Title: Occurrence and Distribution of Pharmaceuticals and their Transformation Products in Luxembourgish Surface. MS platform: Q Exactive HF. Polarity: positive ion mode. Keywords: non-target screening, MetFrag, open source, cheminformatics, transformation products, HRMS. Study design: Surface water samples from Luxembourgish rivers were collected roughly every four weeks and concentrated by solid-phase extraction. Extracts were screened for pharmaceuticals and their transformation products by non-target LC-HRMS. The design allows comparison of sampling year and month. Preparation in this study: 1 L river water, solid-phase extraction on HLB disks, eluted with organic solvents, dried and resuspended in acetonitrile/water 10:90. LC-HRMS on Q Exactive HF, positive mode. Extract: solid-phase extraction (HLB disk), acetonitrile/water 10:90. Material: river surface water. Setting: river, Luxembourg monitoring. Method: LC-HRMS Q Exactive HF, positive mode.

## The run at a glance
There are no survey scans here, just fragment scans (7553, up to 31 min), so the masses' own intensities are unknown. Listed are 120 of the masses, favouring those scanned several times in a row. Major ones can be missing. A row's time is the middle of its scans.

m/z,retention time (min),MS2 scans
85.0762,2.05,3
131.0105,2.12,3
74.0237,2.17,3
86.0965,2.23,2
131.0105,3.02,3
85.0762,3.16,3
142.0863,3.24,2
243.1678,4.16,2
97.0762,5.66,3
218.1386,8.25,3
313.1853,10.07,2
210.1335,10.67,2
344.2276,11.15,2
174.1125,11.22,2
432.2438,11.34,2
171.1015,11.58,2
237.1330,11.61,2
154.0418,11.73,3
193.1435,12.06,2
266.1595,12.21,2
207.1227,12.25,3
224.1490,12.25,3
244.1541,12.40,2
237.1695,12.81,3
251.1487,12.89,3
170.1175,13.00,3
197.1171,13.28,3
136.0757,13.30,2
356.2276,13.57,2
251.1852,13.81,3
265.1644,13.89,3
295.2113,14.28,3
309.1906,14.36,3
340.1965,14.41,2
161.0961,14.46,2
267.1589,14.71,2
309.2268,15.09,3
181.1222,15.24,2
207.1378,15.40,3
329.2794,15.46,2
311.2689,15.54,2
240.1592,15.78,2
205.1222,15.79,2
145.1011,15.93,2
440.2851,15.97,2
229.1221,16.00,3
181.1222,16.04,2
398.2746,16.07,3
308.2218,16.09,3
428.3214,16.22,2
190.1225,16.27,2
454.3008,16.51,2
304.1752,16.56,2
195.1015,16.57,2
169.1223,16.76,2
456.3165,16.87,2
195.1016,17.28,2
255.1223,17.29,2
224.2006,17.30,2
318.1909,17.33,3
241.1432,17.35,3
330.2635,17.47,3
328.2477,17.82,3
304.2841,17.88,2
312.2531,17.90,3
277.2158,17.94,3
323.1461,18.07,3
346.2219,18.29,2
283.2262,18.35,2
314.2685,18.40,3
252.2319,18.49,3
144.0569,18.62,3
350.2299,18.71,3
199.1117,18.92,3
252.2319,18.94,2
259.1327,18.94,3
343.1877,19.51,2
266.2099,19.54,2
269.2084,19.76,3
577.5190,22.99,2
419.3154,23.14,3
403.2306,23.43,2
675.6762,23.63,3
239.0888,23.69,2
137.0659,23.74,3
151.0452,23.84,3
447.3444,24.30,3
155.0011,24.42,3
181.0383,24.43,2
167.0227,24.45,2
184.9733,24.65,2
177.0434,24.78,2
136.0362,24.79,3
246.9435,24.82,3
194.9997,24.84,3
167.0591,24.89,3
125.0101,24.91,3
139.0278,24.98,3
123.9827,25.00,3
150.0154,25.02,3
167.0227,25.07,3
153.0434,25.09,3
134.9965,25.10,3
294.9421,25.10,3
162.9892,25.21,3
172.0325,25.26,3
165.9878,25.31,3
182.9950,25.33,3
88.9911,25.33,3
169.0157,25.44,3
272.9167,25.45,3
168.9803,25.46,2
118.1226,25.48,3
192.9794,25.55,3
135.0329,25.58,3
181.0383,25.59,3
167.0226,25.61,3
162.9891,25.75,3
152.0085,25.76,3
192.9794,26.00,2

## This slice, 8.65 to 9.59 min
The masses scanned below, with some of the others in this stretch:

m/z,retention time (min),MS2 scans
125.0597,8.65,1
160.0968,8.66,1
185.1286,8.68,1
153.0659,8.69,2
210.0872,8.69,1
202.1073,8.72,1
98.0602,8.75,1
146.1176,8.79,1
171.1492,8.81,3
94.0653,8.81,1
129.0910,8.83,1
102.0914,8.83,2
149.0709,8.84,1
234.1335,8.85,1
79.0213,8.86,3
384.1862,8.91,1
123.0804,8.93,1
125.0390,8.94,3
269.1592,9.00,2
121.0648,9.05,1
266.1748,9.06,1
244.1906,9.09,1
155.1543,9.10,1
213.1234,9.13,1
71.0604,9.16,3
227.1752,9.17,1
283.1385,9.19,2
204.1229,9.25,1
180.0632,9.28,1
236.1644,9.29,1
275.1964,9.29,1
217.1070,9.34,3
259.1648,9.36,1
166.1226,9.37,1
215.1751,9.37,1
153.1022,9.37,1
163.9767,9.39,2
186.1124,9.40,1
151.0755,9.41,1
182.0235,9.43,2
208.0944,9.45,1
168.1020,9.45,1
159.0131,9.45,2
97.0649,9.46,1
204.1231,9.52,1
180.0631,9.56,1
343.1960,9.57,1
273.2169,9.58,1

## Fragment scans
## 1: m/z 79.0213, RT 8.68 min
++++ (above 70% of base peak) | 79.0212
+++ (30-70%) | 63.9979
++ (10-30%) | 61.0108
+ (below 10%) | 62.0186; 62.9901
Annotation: Dimethyl sulfoxide, C[S+](C)[O-]; C2H6OS, [M+H]+. No standard was run.
Chance of each structure for C2H6OS [M+H]+:
- Dimethyl sulfoxide, C[S+](C)[O-] 0.90
- not listed 0.10
Peak formulas, by exact mass:
- 61.0108: C2H5S+
- 79.0212: precursor

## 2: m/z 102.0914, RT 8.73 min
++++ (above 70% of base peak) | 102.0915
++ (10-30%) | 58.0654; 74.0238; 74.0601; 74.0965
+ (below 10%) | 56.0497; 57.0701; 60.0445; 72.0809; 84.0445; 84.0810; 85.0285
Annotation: Ion formula C5H12NO+; adduct and structure open.
Peak formulas, by exact mass:
- 56.0497: C3H6N+
- 57.0701: C4H9+
- 58.0654: C3H8N+
- 72.0809: C4H10N+
- 74.0601: C3H8NO+
- 74.0965: C4H12N+
- 84.0810: C5H10N+
- 102.0915: precursor

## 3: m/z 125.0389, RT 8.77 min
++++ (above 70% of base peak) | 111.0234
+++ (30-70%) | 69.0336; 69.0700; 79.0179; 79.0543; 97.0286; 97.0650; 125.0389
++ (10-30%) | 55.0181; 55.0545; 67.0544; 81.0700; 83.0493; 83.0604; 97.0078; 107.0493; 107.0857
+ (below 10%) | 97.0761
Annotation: Losses from the precursor: C2H4 to 97.0078. No confident formula. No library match.

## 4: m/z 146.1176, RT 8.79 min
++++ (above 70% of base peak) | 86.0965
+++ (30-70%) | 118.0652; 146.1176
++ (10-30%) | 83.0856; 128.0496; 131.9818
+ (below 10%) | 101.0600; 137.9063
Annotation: Ion formula C7H16NO2+; adduct and structure open.
Peak formulas, by exact mass:
- 83.0856: C6H11+
- 86.0965: C5H12N+
- 101.0600: C5H9O2+
- 146.1176: precursor

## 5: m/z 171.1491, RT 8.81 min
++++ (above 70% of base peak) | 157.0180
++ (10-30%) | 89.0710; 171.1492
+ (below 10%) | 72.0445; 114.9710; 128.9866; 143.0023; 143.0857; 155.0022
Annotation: Best ion formula, uncertain: C9H19N2O+. Much of the strong signal is not assigned to this ion.

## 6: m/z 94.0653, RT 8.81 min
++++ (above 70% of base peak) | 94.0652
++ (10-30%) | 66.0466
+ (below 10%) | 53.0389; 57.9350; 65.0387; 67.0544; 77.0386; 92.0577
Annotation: Ion formula C6H8N+; adduct and structure open.
Peak formulas, by exact mass:
- 53.0389: C4H5+
- 65.0387: C5H5+
- 67.0544: C5H7+
- 77.0386: C6H5+
- 94.0652: precursor

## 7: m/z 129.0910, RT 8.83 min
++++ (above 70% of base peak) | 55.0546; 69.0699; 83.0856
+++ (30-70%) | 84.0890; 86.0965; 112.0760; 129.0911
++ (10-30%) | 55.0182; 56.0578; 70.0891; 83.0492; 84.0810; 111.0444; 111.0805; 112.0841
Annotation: Losses from the precursor: H2O to 111.0805, CH2O2 to 83.0856, C2H6O to 83.0492, C2H4O2 to 69.0699. Small ions: 111.0805 C7H11O+, 84.0810 C5H10N+, 83.0856 C6H11+, 83.0492 C5H7O+, 69.0699 C5H9+, 55.0546 C4H7+, 55.0182 C3H3O+. No confident formula. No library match.

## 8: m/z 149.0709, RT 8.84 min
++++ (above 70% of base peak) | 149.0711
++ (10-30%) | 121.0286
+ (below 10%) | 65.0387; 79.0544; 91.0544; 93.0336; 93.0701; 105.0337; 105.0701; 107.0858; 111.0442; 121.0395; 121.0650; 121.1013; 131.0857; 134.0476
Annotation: Ion formula C8H9N2O+; adduct and structure open.

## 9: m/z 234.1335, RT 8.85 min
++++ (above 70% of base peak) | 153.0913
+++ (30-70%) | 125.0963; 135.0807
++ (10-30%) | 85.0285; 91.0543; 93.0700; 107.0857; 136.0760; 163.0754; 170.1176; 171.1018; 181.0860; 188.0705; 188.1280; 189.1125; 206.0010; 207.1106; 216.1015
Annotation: C10H20NO5+; most likely C10H16O5 as [M+NH4]+. No structure assigned.
Peak formulas, by exact mass:
- 85.0285: C4H5O2+
- 91.0543: C7H7+
- 93.0700: C7H9+
- 107.0857: C8H11+
- 125.0963: C8H13O+
- 135.0807: C9H11O+
- 153.0913: C9H13O2+
- 163.0754: C10H11O2+
- 170.1176: C9H16NO2+
- 171.1018: C9H15O3+
- 181.0860: C10H13O3+
- 188.1280: C9H18NO3+
- 189.1125: C9H17O4+

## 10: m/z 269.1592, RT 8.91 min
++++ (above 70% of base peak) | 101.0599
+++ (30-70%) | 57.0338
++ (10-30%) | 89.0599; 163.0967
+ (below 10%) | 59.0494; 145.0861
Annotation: C11H25O7+; most likely C11H24O7 as [M+H]+. No structure assigned.
Chance of each structure for C11H24O7 [M+H]+:
- 1,3-bis[2-(2-hydroxyethoxy)ethoxy]propan-2-ol, OCCOCCOCC(O)COCCOCCO 0.21
- 2-[2-[2,3-bis(2-hydroxyethoxy)propoxy]ethoxy]ethanol, OCCOCCOCC(COCCO)OCCO 0.09
- 2-[2-[1,3-bis(2-hydroxyethoxy)propan-2-yloxy]ethoxy]ethanol, OCCOCCOC(COCCO)COCCO 0.07
- OCCOCCOCC(CO)OCCOCCO (in silico) 0.03
- not listed 0.60
Peak formulas, by exact mass:
- 57.0338: C3H5O+
- 59.0494: C3H7O+
- 89.0599: C4H9O2+
- 101.0599: C5H9O2+
- 145.0861: C7H13O3+
- 163.0967: C7H15O4+

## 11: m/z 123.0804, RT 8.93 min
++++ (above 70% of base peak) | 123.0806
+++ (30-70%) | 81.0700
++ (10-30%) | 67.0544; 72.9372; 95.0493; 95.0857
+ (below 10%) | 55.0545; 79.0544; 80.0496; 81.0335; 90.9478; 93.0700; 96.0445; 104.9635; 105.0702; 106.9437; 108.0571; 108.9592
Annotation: C8H11O+; most likely C8H10O as [M+H]+. No structure assigned. Class: Phenols.
Chance of each structure for C8H10O [M+H]+:
- 3,4-Xylenol, Cc1ccc(O)cc1C 0.06
- 2-Methylbenzyl alcohol, Cc1ccccc1CO 0.04
- 2,4-dimethylphenol, Cc1ccc(O)c(C)c1 0.04
- 4-Ethylphenol, CCc1ccc(O)cc1 0.04
- 2,6-Xylenol, Cc1cccc(C)c1O 0.04
- not listed 0.78
Peak formulas, by exact mass:
- 55.0545: C4H7+
- 67.0544: C5H7+
- 79.0544: C6H7+
- 81.0335: C5H5O+
- 81.0700: C6H9+
- 93.0700: C7H9+
- 95.0493: C6H7O+
- 95.0857: C7H11+
- 105.0702: C8H9+
- 108.0571: C7H8O+•
- 123.0806: precursor

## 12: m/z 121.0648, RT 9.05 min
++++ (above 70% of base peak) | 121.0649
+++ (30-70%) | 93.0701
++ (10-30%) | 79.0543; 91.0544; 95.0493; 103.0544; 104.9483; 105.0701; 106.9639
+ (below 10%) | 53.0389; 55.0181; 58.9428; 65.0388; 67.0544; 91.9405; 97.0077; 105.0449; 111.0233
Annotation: Ion formula C8H9O+; adduct and structure open.
Peak formulas, by exact mass:
- 53.0389: C4H5+
- 55.0181: C3H3O+
- 65.0388: C5H5+
- 67.0544: C5H7+
- 79.0543: C6H7+
- 91.0544: C7H7+
- 93.0701: C7H9+
- 95.0493: C6H7O+
- 103.0544: C8H7+
- 121.0649: precursor

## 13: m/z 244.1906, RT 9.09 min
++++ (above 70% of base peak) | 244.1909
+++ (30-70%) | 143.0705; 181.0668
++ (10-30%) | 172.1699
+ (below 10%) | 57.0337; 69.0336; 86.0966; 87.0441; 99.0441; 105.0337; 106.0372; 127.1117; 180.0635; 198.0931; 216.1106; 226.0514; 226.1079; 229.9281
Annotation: C13H26NO3+; most likely C13H26NO3 as [M]+. No structure assigned. A better scan would help confirm this.
Chance of each structure for C13H26NO3 [M]+:
- C=C(C)C(=O)OCC(O)C[N+](CC)(CC)CC 0.17
- not listed 0.83
Peak formulas, by exact mass:
- 57.0337: C3H5O+
- 69.0336: C4H5O+
- 86.0966: C5H12N+
- 87.0441: C4H7O2+
- 99.0441: C5H7O2+
- 105.0337: C7H5O+
- 127.1117: C8H15O+
- 143.0705: C7H11O3+
- 172.1699: C10H22NO+
- 244.1909: precursor

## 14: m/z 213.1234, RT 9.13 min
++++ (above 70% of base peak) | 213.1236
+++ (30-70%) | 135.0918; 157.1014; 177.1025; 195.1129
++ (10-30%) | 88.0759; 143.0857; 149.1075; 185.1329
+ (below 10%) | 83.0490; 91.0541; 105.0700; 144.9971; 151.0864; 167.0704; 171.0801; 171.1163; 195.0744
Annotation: Best ion formula, uncertain: C10H17N2O3+.
Peak formulas, by exact mass:
- 83.0490: C5H7O+
- 88.0759: C4H10NO+
- 91.0541: C7H7+
- 105.0700: C8H9+
- 135.0918: C8H11N2+
- 149.1075: C9H13N2+
- 151.0864: C8H11N2O+
- 167.0704: C9H11O3+
- 177.1025: C10H13N2O+
- 195.1129: C10H15N2O2+
- 213.1236: precursor

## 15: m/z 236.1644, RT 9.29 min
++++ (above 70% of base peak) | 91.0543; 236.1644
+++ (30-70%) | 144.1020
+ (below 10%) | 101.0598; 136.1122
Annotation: C14H22NO2+; most likely C14H22NO2 as [M]+. No structure assigned.
Chance of each structure for C14H22NO2 [M]+:
- C[N+](C)(CCCCC(=O)O)Cc1ccccc1 (in silico) 0.17
- not listed 0.83
Peak formulas, by exact mass:
- 91.0543: C7H7+
- 101.0598: C5H9O2+
- 136.1122: C9H14N+
- 144.1020: C7H14NO2+
- 236.1644: precursor

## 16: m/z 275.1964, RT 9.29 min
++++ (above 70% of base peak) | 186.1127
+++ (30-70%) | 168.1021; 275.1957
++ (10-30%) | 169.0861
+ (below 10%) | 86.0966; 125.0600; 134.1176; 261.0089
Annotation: Best ion formula, uncertain: C13H27N2O4+.
Peak formulas, by exact mass:
- 186.1127: C9H16NO3+
- 275.1957: precursor

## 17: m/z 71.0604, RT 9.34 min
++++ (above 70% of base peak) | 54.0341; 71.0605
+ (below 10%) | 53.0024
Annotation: Tentatively Aminopropionitrile, N#CCCN or a related isomer (C3H6N2, [M+H]+). Class: Organonitrogen compounds.
Chance of each structure for C3H6N2 [M+H]+:
- Aminopropionitrile, N#CCCN 0.48
- not listed 0.52
Peak formulas, by exact mass:
- 54.0341: C3H4N+
- 71.0605: precursor

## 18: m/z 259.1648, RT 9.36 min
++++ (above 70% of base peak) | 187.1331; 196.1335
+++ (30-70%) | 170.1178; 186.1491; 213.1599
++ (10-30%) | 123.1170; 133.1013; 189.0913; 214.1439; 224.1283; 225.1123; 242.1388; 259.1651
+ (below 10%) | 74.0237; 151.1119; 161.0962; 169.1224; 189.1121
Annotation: C12H23N2O4+; most likely C12H22N2O4 as [M+H]+. No structure assigned.
Peak formulas, by exact mass:
- 74.0237: C2H4NO2+
- 123.1170: C9H15+
- 133.1013: C10H13+
- 151.1119: C10H15O+
- 161.0962: C11H13O+
- 169.1224: C10H17O2+
- 170.1178: C9H16NO2+
- 186.1491: C10H20NO2+
- 187.1331: C10H19O3+
- 189.1121: C9H17O4+
- 196.1335: C11H18NO2+
- 213.1599: C11H21N2O2+
- 214.1439: C11H20NO3+
- 224.1283: C12H18NO3+
- 242.1388: C12H20NO4+
- 259.1651: precursor

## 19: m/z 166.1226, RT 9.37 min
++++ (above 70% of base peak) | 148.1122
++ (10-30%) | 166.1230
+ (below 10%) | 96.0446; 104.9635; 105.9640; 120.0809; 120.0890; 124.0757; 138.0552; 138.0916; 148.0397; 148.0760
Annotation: Ion formula C10H16NO+; adduct and structure open.
Peak formulas, by exact mass:
- 120.0809: C8H10N+
- 124.0757: C7H10NO+
- 138.0916: C8H12NO+
- 148.1122: C10H14N+
- 166.1230: precursor

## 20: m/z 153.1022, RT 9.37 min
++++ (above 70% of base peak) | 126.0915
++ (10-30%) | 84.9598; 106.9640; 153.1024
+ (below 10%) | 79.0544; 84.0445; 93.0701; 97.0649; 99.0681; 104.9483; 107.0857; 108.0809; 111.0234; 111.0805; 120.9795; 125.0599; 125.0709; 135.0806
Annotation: C8H13N2O+; most likely C8H12N2O as [M+H]+. No structure assigned.
Chance of each structure for C8H12N2O [M+H]+:
- 2-imino-1-oxaspiro[4.4]non-3-en-4-amine, N=C1C=C(N)C2(CCCC2)O1 0.12
- 2-(3,6-dihydrooxazin-2-yl)-2-methylpropanenitrile, CC(C)(C#N)N1CC=CCO1 0.05
- 3-hydroxyquinuclidine-3-carbonitrile, N#CC1(O)CN2CCC1CC2 0.04
- not listed 0.79
Peak formulas, by exact mass:
- 84.0445: C4H6NO+
- 93.0701: C7H9+
- 108.0809: C7H10N+
- 111.0805: C7H11O+
- 126.0915: C7H12NO+
- 153.1024: precursor

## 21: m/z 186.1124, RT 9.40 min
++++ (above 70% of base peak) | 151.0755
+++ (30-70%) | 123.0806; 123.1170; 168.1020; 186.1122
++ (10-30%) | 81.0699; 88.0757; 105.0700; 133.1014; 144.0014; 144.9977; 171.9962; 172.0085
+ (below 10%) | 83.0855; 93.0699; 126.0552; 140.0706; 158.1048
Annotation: Ion formula C9H16NO3+; adduct and structure open.
Peak formulas, by exact mass:
- 81.0699: C6H9+
- 83.0855: C6H11+
- 93.0699: C7H9+
- 105.0700: C8H9+
- 123.0806: C8H11O+
- 151.0755: C9H11O2+
- 168.1020: C9H14NO2+
- 186.1122: precursor

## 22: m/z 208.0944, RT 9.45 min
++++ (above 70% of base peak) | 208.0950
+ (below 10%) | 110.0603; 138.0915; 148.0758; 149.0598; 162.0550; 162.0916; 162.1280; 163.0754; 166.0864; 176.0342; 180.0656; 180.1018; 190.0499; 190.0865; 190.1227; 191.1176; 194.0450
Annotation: Ion formula C9H15NNaO3+; adduct and structure open. This ion alone may not settle the call.

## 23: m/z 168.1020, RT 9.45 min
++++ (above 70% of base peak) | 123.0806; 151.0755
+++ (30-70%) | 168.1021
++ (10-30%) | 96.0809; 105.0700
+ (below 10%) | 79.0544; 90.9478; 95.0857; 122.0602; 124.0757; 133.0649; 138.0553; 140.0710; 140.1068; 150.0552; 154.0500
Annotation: Ion formula C9H14NO2+; adduct and structure open.
Peak formulas, by exact mass:
- 95.0857: C7H11+
- 96.0809: C6H10N+
- 105.0700: C8H9+
- 122.0602: C7H8NO+
- 123.0806: C8H11O+
- 124.0757: C7H10NO+
- 133.0649: C9H9O+
- 151.0755: C9H11O2+
- 168.1021: precursor

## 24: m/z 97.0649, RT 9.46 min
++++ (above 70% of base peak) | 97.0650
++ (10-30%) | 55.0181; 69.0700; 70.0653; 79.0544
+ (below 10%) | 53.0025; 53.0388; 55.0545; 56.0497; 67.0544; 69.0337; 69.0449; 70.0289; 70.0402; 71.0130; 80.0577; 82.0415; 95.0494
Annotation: Losses from the precursor: H2O to 79.0544, CO to 69.0700, CH2O to 67.0544, C3H6 to 55.0181. Small ions: 95.0494 C6H7O+, 79.0544 C6H7+, 69.0700 C5H9+, 69.0449 C3H5N2+, 69.0337 C4H5O+, 67.0544 C5H7+, 55.0545 C4H7+, 55.0181 C3H3O+, 53.0388 C4H5+. No confident formula. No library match.

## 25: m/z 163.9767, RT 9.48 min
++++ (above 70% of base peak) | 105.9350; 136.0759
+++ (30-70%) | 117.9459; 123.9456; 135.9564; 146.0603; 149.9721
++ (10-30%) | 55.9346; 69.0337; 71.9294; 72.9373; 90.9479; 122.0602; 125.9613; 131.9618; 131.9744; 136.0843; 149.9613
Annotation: Likely inorganic or metal-containing ion.

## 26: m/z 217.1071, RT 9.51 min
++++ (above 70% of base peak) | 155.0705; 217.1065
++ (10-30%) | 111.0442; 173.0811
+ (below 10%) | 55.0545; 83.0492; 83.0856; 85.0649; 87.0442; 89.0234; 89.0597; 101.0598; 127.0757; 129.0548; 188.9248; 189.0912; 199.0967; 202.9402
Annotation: Tentatively Lactone G (AA-DEG), O=C1CCCCC(=O)OCCOCCO1 or a related isomer (C10H16O5, [M+H]+).
Chance of each structure for C10H16O5 [M+H]+:
- Lactone G (AA-DEG), O=C1CCCCC(=O)OCCOCCO1 0.46
- not listed 0.54
Peak formulas, by exact mass:
- 55.0545: C4H7+
- 83.0492: C5H7O+
- 83.0856: C6H11+
- 85.0649: C5H9O+
- 89.0597: C4H9O2+
- 101.0598: C5H9O2+
- 111.0442: C6H7O2+
- 127.0757: C7H11O2+
- 129.0548: C6H9O3+
- 155.0705: C8H11O3+
- 173.0811: C8H13O4+
- 199.0967: C10H15O4+
- 217.1065: precursor

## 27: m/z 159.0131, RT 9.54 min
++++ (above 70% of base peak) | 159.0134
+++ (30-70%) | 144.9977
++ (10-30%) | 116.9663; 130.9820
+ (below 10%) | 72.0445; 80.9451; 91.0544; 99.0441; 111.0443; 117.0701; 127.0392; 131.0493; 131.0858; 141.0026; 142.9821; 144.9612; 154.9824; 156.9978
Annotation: Losses from the precursor: C2H4 to 130.9820, C3H6 to 116.9663. Small ions: 111.0443 C6H7O2+. No confident formula. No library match.

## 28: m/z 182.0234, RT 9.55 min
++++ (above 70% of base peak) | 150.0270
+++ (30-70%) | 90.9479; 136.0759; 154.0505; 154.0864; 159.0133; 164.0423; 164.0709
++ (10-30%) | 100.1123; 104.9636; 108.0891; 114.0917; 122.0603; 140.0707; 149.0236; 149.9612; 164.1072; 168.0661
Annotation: Probably not a sample metabolite as such: iron adduct ion, FeC4H14O4+. A better scan would help confirm this.

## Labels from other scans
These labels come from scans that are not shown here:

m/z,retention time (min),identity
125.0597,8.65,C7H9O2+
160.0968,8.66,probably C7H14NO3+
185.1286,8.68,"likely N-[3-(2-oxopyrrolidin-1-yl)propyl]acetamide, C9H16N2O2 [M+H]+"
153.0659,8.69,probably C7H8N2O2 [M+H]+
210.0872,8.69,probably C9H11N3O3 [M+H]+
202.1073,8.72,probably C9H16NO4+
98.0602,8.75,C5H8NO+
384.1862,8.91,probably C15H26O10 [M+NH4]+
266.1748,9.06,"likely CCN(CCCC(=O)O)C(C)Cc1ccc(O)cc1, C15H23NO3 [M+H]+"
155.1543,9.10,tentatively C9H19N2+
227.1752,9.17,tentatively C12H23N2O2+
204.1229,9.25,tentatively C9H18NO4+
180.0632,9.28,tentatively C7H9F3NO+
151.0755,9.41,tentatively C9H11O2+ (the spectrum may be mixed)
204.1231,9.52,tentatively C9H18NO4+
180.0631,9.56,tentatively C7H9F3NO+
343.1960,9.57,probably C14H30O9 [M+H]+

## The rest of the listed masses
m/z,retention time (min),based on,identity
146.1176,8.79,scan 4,C7H16NO2+
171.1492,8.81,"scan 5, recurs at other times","tentatively C9H19N2O+ (the spectrum may be mixed) (perhaps background, or a peak's tail)"
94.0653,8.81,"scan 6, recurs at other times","C6H8N+ (perhaps background, or a peak's tail)"
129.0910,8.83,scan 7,unknown
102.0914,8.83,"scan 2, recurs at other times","C5H12NO+ (perhaps background, or a peak's tail)"
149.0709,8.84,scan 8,probably C8H9N2O+
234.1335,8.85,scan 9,probably C10H16O5 [M+NH4]+
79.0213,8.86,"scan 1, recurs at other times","Dimethyl sulfoxide, C2H6OS [M+H]+, usually a lab contaminant (perhaps background, or a peak's tail)"
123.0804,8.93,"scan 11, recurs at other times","probably C8H10O [M+H]+ (perhaps background, or a peak's tail)"
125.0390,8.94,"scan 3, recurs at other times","unknown (perhaps background, or a peak's tail)"
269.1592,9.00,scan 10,probably C11H24O7 [M+H]+
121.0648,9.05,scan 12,C8H9O+
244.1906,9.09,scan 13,probably C13H26NO3 [M]+
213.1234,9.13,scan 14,tentatively C10H17N2O3+
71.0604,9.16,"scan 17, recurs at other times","tentatively Aminopropionitrile or an isomer, C3H6N2 [M+H]+ (perhaps background, or a peak's tail)"
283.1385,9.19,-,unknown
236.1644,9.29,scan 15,probably C14H22NO2 [M]+
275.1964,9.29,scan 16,tentatively C13H27N2O4+
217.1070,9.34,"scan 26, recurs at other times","tentatively Lactone G (AA-DEG) or an isomer, C10H16O5 [M+H]+, usually a lab contaminant (perhaps background, or a peak's tail)"
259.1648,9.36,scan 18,probably C12H22N2O4 [M+H]+
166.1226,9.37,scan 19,C10H16NO+
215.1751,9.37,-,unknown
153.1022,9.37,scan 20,probably C8H12N2O [M+H]+
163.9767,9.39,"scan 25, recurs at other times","probably an inorganic or metal-containing ion (perhaps background, or a peak's tail)"
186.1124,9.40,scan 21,C9H16NO3+
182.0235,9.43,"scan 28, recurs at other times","probably an iron adduct ion (perhaps background, or a peak's tail)"
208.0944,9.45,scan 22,probably C9H15NNaO3+
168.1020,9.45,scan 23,C9H14NO2+
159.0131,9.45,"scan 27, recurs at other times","unknown (perhaps background, or a peak's tail)"
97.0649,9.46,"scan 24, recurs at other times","unknown (perhaps background, or a peak's tail)"
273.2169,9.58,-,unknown